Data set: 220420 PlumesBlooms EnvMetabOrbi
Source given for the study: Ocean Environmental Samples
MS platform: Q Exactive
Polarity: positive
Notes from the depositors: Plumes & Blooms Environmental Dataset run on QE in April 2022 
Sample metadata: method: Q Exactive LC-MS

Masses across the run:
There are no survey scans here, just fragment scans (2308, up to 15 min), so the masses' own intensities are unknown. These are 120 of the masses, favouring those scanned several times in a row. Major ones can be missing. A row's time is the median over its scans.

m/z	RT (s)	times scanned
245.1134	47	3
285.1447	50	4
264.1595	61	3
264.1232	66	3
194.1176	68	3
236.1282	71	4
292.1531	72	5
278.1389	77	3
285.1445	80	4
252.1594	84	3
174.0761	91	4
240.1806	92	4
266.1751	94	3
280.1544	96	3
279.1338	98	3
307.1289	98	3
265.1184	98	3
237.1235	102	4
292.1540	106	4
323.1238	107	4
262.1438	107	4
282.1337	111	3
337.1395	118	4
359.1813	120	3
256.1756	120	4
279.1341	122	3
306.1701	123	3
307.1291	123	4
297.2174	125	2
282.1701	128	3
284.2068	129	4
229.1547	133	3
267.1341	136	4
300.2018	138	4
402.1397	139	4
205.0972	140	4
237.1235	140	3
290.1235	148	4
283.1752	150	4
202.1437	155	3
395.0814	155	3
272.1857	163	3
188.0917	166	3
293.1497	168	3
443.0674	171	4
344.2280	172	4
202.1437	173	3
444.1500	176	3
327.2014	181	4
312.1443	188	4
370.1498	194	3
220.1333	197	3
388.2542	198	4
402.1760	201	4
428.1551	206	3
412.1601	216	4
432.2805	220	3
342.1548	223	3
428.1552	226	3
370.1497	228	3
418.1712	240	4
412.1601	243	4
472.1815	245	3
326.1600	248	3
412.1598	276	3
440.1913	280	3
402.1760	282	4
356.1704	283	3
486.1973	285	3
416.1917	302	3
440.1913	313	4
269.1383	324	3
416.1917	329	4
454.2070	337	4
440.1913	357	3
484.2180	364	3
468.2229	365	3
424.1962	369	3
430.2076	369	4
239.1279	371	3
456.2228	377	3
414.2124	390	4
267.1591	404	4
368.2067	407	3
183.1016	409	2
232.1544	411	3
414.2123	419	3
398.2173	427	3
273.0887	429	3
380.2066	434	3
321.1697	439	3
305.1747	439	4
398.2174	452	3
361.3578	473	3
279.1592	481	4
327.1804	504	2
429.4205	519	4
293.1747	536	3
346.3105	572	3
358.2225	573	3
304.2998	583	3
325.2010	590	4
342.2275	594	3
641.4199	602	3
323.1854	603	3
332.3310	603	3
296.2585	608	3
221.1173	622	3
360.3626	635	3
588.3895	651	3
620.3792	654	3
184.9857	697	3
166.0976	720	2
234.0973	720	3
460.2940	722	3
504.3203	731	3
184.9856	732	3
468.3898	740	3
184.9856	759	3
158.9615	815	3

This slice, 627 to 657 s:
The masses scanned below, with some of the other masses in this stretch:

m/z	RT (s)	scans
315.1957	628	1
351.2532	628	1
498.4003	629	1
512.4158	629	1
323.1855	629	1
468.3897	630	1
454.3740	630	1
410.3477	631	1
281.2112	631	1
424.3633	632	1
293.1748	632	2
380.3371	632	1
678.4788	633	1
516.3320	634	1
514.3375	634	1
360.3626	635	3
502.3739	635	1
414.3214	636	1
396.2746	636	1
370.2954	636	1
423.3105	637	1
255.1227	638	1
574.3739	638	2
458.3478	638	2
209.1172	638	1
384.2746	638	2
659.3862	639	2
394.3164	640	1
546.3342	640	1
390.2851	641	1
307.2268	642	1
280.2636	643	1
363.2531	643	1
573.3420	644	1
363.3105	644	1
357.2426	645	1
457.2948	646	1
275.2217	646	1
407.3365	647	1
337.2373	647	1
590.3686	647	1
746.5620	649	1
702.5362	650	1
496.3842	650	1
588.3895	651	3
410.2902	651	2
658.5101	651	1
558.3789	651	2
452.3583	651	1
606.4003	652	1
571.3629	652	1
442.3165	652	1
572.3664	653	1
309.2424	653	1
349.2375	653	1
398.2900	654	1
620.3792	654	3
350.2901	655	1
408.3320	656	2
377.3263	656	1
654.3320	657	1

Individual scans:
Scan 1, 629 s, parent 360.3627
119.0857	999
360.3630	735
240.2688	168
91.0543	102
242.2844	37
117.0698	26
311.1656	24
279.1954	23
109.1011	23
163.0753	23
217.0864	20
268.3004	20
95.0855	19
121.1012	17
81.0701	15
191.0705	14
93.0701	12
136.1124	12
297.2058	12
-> Composition C25H46N+; not identified further. Likely class: Benzene and substituted derivatives.
Fragment ions:
- 360.3630 C25H46N+ precursor
- 240.2688 C16H34N+
- 119.0857 C9H11+
- 91.0543 C7H7+

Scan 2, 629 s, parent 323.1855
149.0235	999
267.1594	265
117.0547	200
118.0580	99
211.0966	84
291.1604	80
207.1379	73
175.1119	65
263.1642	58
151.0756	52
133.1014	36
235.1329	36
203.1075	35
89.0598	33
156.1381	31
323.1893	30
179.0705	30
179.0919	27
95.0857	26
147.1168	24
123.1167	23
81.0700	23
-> Likely formula C18H26O5 ([M+H]+, ion C18H27O5+).
Fragment ions:
- 323.1893 C18H27O5+ precursor
- 267.1594 C15H23O4+ (loss of C3H4O)
- 263.1642 C16H23O3+ (loss of C2H4O2)
- 211.0966 C11H15O4+
- 207.1379 C13H19O2+
- 175.1119 C12H15O+
- 151.0756 C9H11O2+
- 149.0235 C8H5O3+
- 117.0547 C5H9O3+

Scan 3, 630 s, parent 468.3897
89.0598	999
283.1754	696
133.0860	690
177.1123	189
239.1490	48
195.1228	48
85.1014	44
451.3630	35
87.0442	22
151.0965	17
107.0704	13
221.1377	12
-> Likely formula C24H50O7 ([M+NH4]+, ion C24H54NO7+). Likely class: Organooxygen compounds.
Fragment ions:
- 283.1754 C12H27O7+
- 239.1490 C10H23O6+
- 195.1228 C8H19O5+
- 85.1014 C6H13+
Possible structures for C24H50O7 [M+NH4]+ (probability):
- Hexaethylene glycol monododecyl ether, CCCCCCCCCCCCOCCOCCOCCOCCOCCOCCO (0.21)
- CCCCCCCCCCC(C)OCCOCCOCCOCCOCCOCCO (in silico) (0.05)
- none of these (0.74)

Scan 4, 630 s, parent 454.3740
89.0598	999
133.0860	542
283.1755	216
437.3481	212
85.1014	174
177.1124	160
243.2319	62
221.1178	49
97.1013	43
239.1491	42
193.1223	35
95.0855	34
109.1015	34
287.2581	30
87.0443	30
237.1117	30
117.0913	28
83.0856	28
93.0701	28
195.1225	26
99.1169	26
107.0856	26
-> Tentatively CCCCCCCCCCCOCCOCCOCCOCCOCCOCCO or a related isomer (C23H48O7, [M+NH4]+). Likely class: Organooxygen compounds.
Fragment ions:
- 437.3481 C23H49O7+ (loss of NH3)
- 283.1755 C12H27O7+
- 243.2319 C15H31O2+
- 239.1491 C10H23O6+
- 177.1124 C8H17O4+
- 133.0860 C6H13O3+
- 97.1013 C7H13+
- 89.0598 C4H9O2+
- 85.1014 C6H13+

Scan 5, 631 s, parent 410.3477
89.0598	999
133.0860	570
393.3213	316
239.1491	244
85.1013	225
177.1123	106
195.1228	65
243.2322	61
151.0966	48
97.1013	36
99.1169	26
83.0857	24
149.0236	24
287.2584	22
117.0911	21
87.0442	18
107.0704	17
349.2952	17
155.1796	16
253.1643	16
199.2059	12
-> Tentatively 2-[2-[2-[2-(2-undecoxyethoxy)ethoxy]ethoxy]ethoxy]ethanol, CCCCCCCCCCCOCCOCCOCCOCCOCCO or a related isomer (C21H44O6, [M+NH4]+). Likely class: Organooxygen compounds.
Fragment ions:
- 393.3213 C21H45O6+ (loss of NH3)
- 239.1491 C10H23O6+
- 195.1228 C8H19O5+
- 151.0966 C6H15O4+
- 85.1013 C6H13+

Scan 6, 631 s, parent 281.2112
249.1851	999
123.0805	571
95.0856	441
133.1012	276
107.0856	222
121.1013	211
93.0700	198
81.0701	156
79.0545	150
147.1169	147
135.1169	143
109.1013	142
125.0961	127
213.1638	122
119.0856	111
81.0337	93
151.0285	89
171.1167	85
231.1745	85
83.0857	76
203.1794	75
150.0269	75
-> A weak lead: FA 16:3;O methyl ester, C17H28O3, [M+H]+.
Fragment ions:
- 249.1851 C16H25O2+ (loss of CH4O)
- 231.1745 C16H23O+
- 213.1638 C16H21+
- 203.1794 C15H23+ (loss of C2H6O3)
- 147.1169 C11H15+
- 135.1169 C10H15+
- 133.1012 C10H13+
- 125.0961 C8H13O+
- 123.0805 C8H11O+
- 121.1013 C9H13+
- 119.0856 C9H11+
- 109.1013 C8H13+
- 107.0856 C8H11+
- 95.0856 C7H11+
- 93.0700 C7H9+
- 83.0857 C6H11+
- 81.0701 C6H9+
- 81.0337 C5H5O+
- 79.0545 C6H7+

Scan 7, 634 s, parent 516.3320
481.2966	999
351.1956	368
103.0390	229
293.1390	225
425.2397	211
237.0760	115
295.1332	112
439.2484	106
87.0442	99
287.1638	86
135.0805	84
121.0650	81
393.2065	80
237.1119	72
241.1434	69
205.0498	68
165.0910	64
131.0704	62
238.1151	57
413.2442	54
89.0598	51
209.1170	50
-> Likely formula C30H42O6 ([M+NH4]+, ion C30H46NO6+).

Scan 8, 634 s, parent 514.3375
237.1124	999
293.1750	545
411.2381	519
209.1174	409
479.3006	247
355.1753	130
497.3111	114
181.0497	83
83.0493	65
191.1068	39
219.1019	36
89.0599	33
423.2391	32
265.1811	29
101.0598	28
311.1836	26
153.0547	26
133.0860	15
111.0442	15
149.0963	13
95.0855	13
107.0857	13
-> Composition C27H48NO8+; not identified further.
Fragment ions:
- 497.3111 C27H45O8+ (loss of NH3)
- 479.3006 C27H43O7+ (loss of H2O + NH3)
- 411.2381 C22H35O7+
- 355.1753 C18H27O7+
- 293.1750 C17H25O4+
- 237.1124 C13H17O4+
- 209.1174 C12H17O3+
- 181.0497 C9H9O4+
- 83.0493 C5H7O+

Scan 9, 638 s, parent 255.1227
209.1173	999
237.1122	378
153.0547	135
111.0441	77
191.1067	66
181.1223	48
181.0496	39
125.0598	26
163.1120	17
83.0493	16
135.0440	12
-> Composition C13H19O5+; not identified further.
Fragment ions:
- 237.1122 C13H17O4+ (loss of H2O)
- 209.1173 C12H17O3+ (loss of CH2O2)
- 191.1067 C12H15O2+ (loss of CH2O2 + H2O)
- 181.1223 C11H17O2+ (loss of C2H2O3)
- 153.0547 C8H9O3+
- 111.0441 C6H7O2+

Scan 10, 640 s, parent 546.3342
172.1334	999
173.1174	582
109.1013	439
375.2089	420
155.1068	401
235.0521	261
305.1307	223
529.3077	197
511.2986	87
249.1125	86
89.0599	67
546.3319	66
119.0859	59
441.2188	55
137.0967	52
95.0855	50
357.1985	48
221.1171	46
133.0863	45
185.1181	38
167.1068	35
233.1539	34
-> Mass differences fit NH3 to 529.3077. Small ions: 173.1174 C9H17O3+, 172.1334 C9H18NO2+, 155.1068 C9H15O2+, 119.0859 C9H11+, 109.1013 C8H13+, 89.0599 C4H9O2+. Formula candidates: C31H49NO5P+ 0.33. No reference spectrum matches.

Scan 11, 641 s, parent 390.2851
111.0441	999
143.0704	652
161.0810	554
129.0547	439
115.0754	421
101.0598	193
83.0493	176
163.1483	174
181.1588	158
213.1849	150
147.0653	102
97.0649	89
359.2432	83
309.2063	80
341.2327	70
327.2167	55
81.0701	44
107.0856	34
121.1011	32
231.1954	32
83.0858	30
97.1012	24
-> Likely formula C20H36O6 ([M+NH4]+, ion C20H40NO6+). Likely class: Fatty Acyls.
Fragment ions:
- 359.2432 C19H35O6+ (loss of CH5N)
- 341.2327 C19H33O5+
- 327.2167 C18H31O5+
- 309.2063 C18H29O4+
- 213.1849 C13H25O2+
- 181.1588 C12H21O+
- 163.1483 C12H19+
- 161.0810 C7H13O4+
- 147.0653 C6H11O4+
- 143.0704 C7H11O3+
- 129.0547 C6H9O3+
- 115.0754 C6H11O2+
- 111.0441 C6H7O2+
- 101.0598 C5H9O2+
- 97.0649 C6H9O+
- 83.0493 C5H7O+
- 81.0701 C6H9+

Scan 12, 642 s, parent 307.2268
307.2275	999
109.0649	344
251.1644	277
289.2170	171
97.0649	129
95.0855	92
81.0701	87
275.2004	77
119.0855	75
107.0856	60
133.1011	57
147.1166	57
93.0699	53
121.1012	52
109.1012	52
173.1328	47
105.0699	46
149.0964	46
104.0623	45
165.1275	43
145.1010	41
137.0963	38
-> Composition C19H31O3+; not identified further.
Fragment ions:
- 307.2275 C19H31O3+ precursor
- 289.2170 C19H29O2+ (loss of H2O)
- 275.2004 C18H27O2+ (loss of CH4O)
- 251.1644 C15H23O3+ (loss of C4H8)
- 173.1328 C13H17+
- 165.1275 C11H17O+
- 149.0964 C10H13O+
- 147.1166 C11H15+
- 145.1010 C11H13+
- 137.0963 C9H13O+
- 133.1011 C10H13+
- 121.1012 C9H13+
- 119.0855 C9H11+
- 109.1012 C8H13+
- 109.0649 C7H9O+
- 107.0856 C8H11+
- 105.0699 C8H9+
- 104.0623 C8H8+•
- 97.0649 C6H9O+
- 95.0855 C7H11+
- 93.0699 C7H9+
- 81.0701 C6H9+

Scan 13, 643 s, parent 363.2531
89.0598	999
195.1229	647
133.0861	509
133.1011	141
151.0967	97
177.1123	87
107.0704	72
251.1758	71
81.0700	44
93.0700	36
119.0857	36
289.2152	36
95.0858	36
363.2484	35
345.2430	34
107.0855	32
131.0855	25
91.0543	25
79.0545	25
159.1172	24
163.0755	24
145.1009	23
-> Likely formula C22H34O4 ([M+H]+, ion C22H35O4+).
Fragment ions:
- 151.0967 C6H15O4+
- 133.1011 C10H13+
- 107.0704 C4H11O3+
- 81.0700 C6H9+

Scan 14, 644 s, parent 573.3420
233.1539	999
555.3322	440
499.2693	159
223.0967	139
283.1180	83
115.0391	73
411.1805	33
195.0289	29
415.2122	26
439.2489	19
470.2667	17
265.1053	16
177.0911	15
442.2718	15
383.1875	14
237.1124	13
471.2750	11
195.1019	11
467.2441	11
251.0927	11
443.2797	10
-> Tentative composition C33H49O8+.
Fragment ions:
- 555.3322 C33H47O7+ (loss of H2O)
- 499.2693 C29H39O7+ (loss of C4H10O)
- 283.1180 C14H19O6+
- 233.1539 C15H21O2+
- 223.0967 C12H15O4+
- 115.0391 C5H7O3+

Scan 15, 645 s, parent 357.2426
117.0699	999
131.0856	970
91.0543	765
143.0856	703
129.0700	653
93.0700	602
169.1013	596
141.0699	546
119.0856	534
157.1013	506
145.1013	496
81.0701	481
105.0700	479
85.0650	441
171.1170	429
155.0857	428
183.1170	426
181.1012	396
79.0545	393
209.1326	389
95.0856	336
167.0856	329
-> Composition C23H33O3+; not identified further.
Fragment ions:
- 209.1326 C16H17+
- 183.1170 C14H15+
- 181.1012 C14H13+
- 171.1170 C13H15+
- 169.1013 C13H13+
- 167.0856 C13H11+
- 157.1013 C12H13+
- 155.0857 C12H11+
- 145.1013 C11H13+
- 143.0856 C11H11+
- 141.0699 C11H9+
- 131.0856 C10H11+
- 129.0700 C10H9+
- 119.0856 C9H11+
- 117.0699 C9H9+
- 105.0700 C8H9+
- 95.0856 C7H11+
- 93.0700 C7H9+
- 91.0543 C7H7+
- 85.0650 C5H9O+
- 81.0701 C6H9+
- 79.0545 C6H7+

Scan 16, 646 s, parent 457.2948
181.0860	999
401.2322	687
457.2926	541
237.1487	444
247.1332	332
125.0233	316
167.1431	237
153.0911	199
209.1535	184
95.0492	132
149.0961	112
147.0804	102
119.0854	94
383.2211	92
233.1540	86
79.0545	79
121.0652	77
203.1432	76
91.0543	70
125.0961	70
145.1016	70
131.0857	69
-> Composition C28H41O5+; not identified further.
Fragment ions:
- 457.2926 C28H41O5+ precursor
- 401.2322 C24H33O5+ (loss of C4H8)
- 383.2211 C24H31O4+ (loss of C4H10O)
- 247.1332 C15H19O3+
- 237.1487 C14H21O3+
- 233.1540 C15H21O2+
- 209.1535 C13H21O2+
- 203.1432 C14H19O+
- 181.0860 C10H13O3+
- 167.1431 C11H19O+
- 153.0911 C9H13O2+
- 149.0961 C10H13O+
- 147.0804 C10H11O+
- 145.1016 C11H13+
- 131.0857 C10H11+
- 125.0961 C8H13O+
- 125.0233 C6H5O3+
- 121.0652 C8H9O+
- 119.0854 C9H11+
- 95.0492 C6H7O+
- 91.0543 C7H7+
- 79.0545 C6H7+

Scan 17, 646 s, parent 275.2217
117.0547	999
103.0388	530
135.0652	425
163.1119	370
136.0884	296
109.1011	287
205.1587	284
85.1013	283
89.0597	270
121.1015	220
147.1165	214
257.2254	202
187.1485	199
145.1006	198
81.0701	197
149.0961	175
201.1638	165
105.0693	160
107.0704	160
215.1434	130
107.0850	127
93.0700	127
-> Likely formula C15H30O4 ([M+H]+, ion C15H31O4+).
Fragment ions:
- 205.1587 C14H21O+
- 187.1485 C14H19+
- 149.0961 C10H13O+
- 147.1165 C11H15+
- 145.1006 C11H13+
- 136.0884 C9H12O+•
- 135.0652 C5H11O4+
- 121.1015 C9H13+
- 117.0547 C5H9O3+
- 109.1011 C8H13+
- 107.0850 C8H11+
- 107.0704 C4H11O3+
- 105.0693 C8H9+
- 103.0388 C4H7O3+
- 93.0700 C7H9+
- 85.1013 C6H13+
- 81.0701 C6H9+

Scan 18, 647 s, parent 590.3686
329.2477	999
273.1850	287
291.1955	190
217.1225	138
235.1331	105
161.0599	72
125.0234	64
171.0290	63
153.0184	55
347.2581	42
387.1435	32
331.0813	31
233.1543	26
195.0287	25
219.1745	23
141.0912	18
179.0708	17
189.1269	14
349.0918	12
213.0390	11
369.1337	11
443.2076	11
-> Formula candidates: C33H52NO8+ 0.84. Under C33H52NO8+: fragment formulas: 347.2581 C22H35O3+, 329.2477 C22H33O2+, 291.1955 C18H27O3+, 273.1850 C18H25O2+, 235.1331 C14H19O3+, 217.1225 C14H17O2+, 171.0290 C7H7O5+, 161.0599 C10H9O2+, 153.0184 C7H5O4+, 125.0234 C6H5O3+. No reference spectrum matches.

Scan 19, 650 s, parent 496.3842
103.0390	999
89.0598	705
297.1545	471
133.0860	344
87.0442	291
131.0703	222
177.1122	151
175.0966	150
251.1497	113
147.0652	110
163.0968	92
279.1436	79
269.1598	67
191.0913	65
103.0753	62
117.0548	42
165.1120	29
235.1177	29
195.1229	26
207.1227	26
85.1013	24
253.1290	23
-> Likely formula C25H50O8 ([M+NH4]+, ion C25H54NO8+). Likely class: Carboxylic acids and derivatives.
Fragment ions:
- 297.1545 C12H25O8+
- 269.1598 C11H25O7+
- 251.1497 C11H23O6+
- 191.0913 C8H15O5+
- 177.1122 C8H17O4+
- 175.0966 C8H15O4+
- 163.0968 C7H15O4+
- 147.0652 C6H11O4+
- 133.0860 C6H13O3+
- 131.0703 C6H11O3+
- 117.0548 C5H9O3+
- 103.0753 C5H11O2+
- 103.0390 C4H7O3+
- 89.0598 C4H9O2+
- 87.0442 C4H7O2+

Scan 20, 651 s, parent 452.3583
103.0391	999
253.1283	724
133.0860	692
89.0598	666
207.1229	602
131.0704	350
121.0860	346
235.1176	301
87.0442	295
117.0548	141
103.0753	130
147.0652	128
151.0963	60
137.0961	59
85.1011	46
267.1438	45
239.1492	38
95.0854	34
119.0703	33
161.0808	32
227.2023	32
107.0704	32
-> Likely formula C23H46O7 ([M+NH4]+, ion C23H50NO7+). Likely class: Carboxylic acids and derivatives.
Fragment ions:
- 267.1438 C11H23O7+
- 253.1283 C10H21O7+
- 235.1176 C10H19O6+
- 207.1229 C9H19O5+
- 151.0963 C6H15O4+
- 147.0652 C6H11O4+
- 137.0961 C9H13O+
- 133.0860 C6H13O3+
- 131.0704 C6H11O3+
- 121.0860 C5H13O3+
- 117.0548 C5H9O3+
- 103.0753 C5H11O2+
- 103.0391 C4H7O3+
- 89.0598 C4H9O2+
- 87.0442 C4H7O2+
- 85.1011 C6H13+

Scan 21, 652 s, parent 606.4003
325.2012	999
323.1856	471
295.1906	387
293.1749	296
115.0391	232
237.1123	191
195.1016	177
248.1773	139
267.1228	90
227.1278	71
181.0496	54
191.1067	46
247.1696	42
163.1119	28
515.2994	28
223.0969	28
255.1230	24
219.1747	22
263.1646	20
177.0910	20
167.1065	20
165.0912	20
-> Tentative composition C34H56NO8+. This ion alone may not settle the call.
Fragment ions:
- 325.2012 C18H29O5+
- 323.1856 C18H27O5+
- 295.1906 C17H27O4+
- 293.1749 C17H25O4+
- 267.1228 C14H19O5+
- 248.1773 C16H24O2+•
- 247.1696 C16H23O2+
- 237.1123 C13H17O4+
- 227.1278 C12H19O4+
- 195.1016 C11H15O3+
- 191.1067 C12H15O2+
- 181.0496 C9H9O4+
- 115.0391 C5H7O3+

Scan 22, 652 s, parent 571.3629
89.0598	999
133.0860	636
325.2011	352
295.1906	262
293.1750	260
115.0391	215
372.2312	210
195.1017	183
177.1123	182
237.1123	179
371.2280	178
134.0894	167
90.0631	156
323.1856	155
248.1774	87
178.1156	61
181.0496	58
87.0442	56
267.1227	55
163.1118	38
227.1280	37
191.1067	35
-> Likely formula C34H50O7 ([M+H]+, ion C34H51O7+).
Fragment ions:
- 325.2011 C18H29O5+
- 323.1856 C18H27O5+
- 295.1906 C17H27O4+
- 293.1750 C17H25O4+
- 267.1227 C14H19O5+
- 237.1123 C13H17O4+
- 195.1017 C11H15O3+
- 181.0496 C9H9O4+
- 115.0391 C5H7O3+
- 87.0442 C4H7O2+

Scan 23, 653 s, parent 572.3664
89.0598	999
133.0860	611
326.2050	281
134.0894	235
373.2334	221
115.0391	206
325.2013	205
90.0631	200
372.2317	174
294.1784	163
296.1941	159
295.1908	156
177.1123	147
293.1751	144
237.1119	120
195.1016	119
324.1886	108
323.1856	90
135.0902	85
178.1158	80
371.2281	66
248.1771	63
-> Likely formula C34H50O7 ([M+H]+, ion C34H51O7+). What was isolated is the M+1 isotope of that ion.

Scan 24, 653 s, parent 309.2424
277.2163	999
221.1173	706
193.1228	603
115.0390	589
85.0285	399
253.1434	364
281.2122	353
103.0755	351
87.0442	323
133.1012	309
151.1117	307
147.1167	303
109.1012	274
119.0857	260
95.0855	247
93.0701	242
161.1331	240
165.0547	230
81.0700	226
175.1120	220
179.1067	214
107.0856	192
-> A weak lead: FA 18:3;O methyl ester, C19H32O3, [M+H]+. This scan alone may not settle the call.
Fragment ions:
- 281.2122 C17H29O3+ (loss of C2H4)
- 277.2163 C18H29O2+ (loss of CH4O)
- 193.1228 C12H17O2+
- 179.1067 C11H15O2+
- 161.1331 C12H17+
- 151.1117 C10H15O+
- 147.1167 C11H15+
- 133.1012 C10H13+
- 119.0857 C9H11+
- 115.0390 C5H7O3+
- 109.1012 C8H13+
- 107.0856 C8H11+
- 103.0755 C5H11O2+
- 95.0855 C7H11+
- 93.0701 C7H9+
- 87.0442 C4H7O2+
- 85.0285 C4H5O2+
- 81.0700 C6H9+

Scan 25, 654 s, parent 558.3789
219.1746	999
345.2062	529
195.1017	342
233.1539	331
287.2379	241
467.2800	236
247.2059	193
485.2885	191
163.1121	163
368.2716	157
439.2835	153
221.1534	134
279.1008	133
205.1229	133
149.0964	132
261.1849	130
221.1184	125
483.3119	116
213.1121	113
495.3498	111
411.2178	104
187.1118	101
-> Tentative composition C33H52NO6+.
Fragment ions:
- 483.3119 C30H43O5+ (loss of C3H9NO)
- 439.2835 C28H39O4+
- 368.2716 C25H36O2+•
- 345.2062 C21H29O4+
- 287.2379 C20H31O+
- 279.1008 C18H15O3+
- 261.1849 C17H25O2+
- 247.2059 C17H27O+
- 233.1539 C15H21O2+
- 221.1534 C14H21O2+
- 219.1746 C15H23O+
- 213.1121 C11H17O4+
- 205.1229 C13H17O2+
- 195.1017 C11H15O3+
- 187.1118 C13H15O+
- 163.1121 C11H15O+
- 149.0964 C10H13O+

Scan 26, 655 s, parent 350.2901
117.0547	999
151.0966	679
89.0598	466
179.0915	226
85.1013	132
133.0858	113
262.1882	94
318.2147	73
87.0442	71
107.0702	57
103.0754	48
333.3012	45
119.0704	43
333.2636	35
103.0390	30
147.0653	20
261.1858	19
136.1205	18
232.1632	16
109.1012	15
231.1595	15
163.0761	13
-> Likely formula C18H36O5 ([M+NH4]+, ion C18H40NO5+). Likely class: Carboxylic acids and derivatives.
Fragment ions:
- 179.0915 C7H15O5+
- 151.0966 C6H15O4+
- 119.0704 C5H11O3+
- 117.0547 C5H9O3+
- 107.0702 C4H11O3+
- 103.0754 C5H11O2+
- 87.0442 C4H7O2+
- 85.1013 C6H13+
Possible structures for C18H36O5 [M+NH4]+ (probability):
- CCCCCCCCCCCOCCOCCOCC(=O)OC (in silico) (0.08)
- CCCCCCCCCCCOCCOCCOCCOC=O (in silico) (0.04)
- none of these (0.88)

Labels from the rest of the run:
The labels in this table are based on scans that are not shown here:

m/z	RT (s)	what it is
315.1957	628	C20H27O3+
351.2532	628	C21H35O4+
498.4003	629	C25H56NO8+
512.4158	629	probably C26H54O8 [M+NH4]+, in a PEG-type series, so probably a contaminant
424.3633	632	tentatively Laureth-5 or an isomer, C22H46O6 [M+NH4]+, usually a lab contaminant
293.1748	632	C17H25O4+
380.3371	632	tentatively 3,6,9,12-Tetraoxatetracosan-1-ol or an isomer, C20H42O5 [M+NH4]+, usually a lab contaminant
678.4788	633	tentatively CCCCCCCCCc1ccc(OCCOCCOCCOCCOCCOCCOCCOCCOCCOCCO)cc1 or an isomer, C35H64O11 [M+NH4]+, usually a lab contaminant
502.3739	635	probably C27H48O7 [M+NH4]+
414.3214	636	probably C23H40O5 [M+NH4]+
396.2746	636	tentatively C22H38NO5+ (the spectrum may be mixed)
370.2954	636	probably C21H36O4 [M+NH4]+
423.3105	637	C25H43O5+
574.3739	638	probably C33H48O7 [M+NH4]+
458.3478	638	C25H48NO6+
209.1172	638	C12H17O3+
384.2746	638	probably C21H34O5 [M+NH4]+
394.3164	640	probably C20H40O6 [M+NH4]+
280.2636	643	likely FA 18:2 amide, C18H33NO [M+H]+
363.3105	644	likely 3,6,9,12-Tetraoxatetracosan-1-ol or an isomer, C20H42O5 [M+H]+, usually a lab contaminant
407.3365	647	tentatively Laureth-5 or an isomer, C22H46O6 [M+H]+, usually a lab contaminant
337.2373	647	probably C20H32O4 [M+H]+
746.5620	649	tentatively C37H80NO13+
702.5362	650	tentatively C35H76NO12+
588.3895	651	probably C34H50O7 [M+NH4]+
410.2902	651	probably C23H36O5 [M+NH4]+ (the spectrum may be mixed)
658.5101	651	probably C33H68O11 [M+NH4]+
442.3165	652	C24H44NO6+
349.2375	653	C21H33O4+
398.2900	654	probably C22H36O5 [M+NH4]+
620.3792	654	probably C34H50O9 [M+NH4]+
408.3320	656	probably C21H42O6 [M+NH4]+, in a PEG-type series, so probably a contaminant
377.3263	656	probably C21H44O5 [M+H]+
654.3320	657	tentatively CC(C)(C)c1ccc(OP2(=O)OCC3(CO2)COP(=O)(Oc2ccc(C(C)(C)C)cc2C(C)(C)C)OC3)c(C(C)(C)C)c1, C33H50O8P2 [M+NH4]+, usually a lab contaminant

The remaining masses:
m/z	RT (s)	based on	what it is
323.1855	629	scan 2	probably C18H26O5 [M+H]+
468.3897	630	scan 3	probably C24H50O7 [M+NH4]+, in a PEG-type series, so probably a contaminant
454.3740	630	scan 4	tentatively CCCCCCCCCCCOCCOCCOCCOCCOCCOCCO or an isomer, C23H48O7 [M+NH4]+, usually a lab contaminant
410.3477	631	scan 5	tentatively 2-[2-[2-[2-(2-undecoxyethoxy)ethoxy]ethoxy]ethoxy]ethanol or an isomer, C21H44O6 [M+NH4]+, usually a lab contaminant
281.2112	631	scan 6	tentatively FA 16:3;O methyl ester, C17H28O3 [M+H]+
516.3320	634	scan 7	probably C30H42O6 [M+NH4]+
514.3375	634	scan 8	C27H48NO8+
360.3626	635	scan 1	C25H46N+
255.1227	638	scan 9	C13H19O5+
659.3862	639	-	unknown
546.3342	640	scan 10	unknown
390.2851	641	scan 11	probably C20H36O6 [M+NH4]+
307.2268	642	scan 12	C19H31O3+
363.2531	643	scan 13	probably C22H34O4 [M+H]+
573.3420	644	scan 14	tentatively C33H49O8+
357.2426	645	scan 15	C23H33O3+
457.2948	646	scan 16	C28H41O5+
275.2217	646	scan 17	probably C15H30O4 [M+H]+
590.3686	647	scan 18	unknown
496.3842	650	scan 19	probably C25H50O8 [M+NH4]+, in a PEG-type series, so probably a contaminant
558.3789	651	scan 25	tentatively C33H52NO6+
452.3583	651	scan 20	probably C23H46O7 [M+NH4]+, in a PEG-type series, so probably a contaminant
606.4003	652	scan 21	tentatively C34H56NO8+
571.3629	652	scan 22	probably C34H50O7 [M+H]+
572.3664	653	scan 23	perhaps an isotope peak of C34H51O7+
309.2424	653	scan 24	tentatively FA 18:3;O methyl ester, C19H32O3 [M+H]+
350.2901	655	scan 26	probably C18H36O5 [M+NH4]+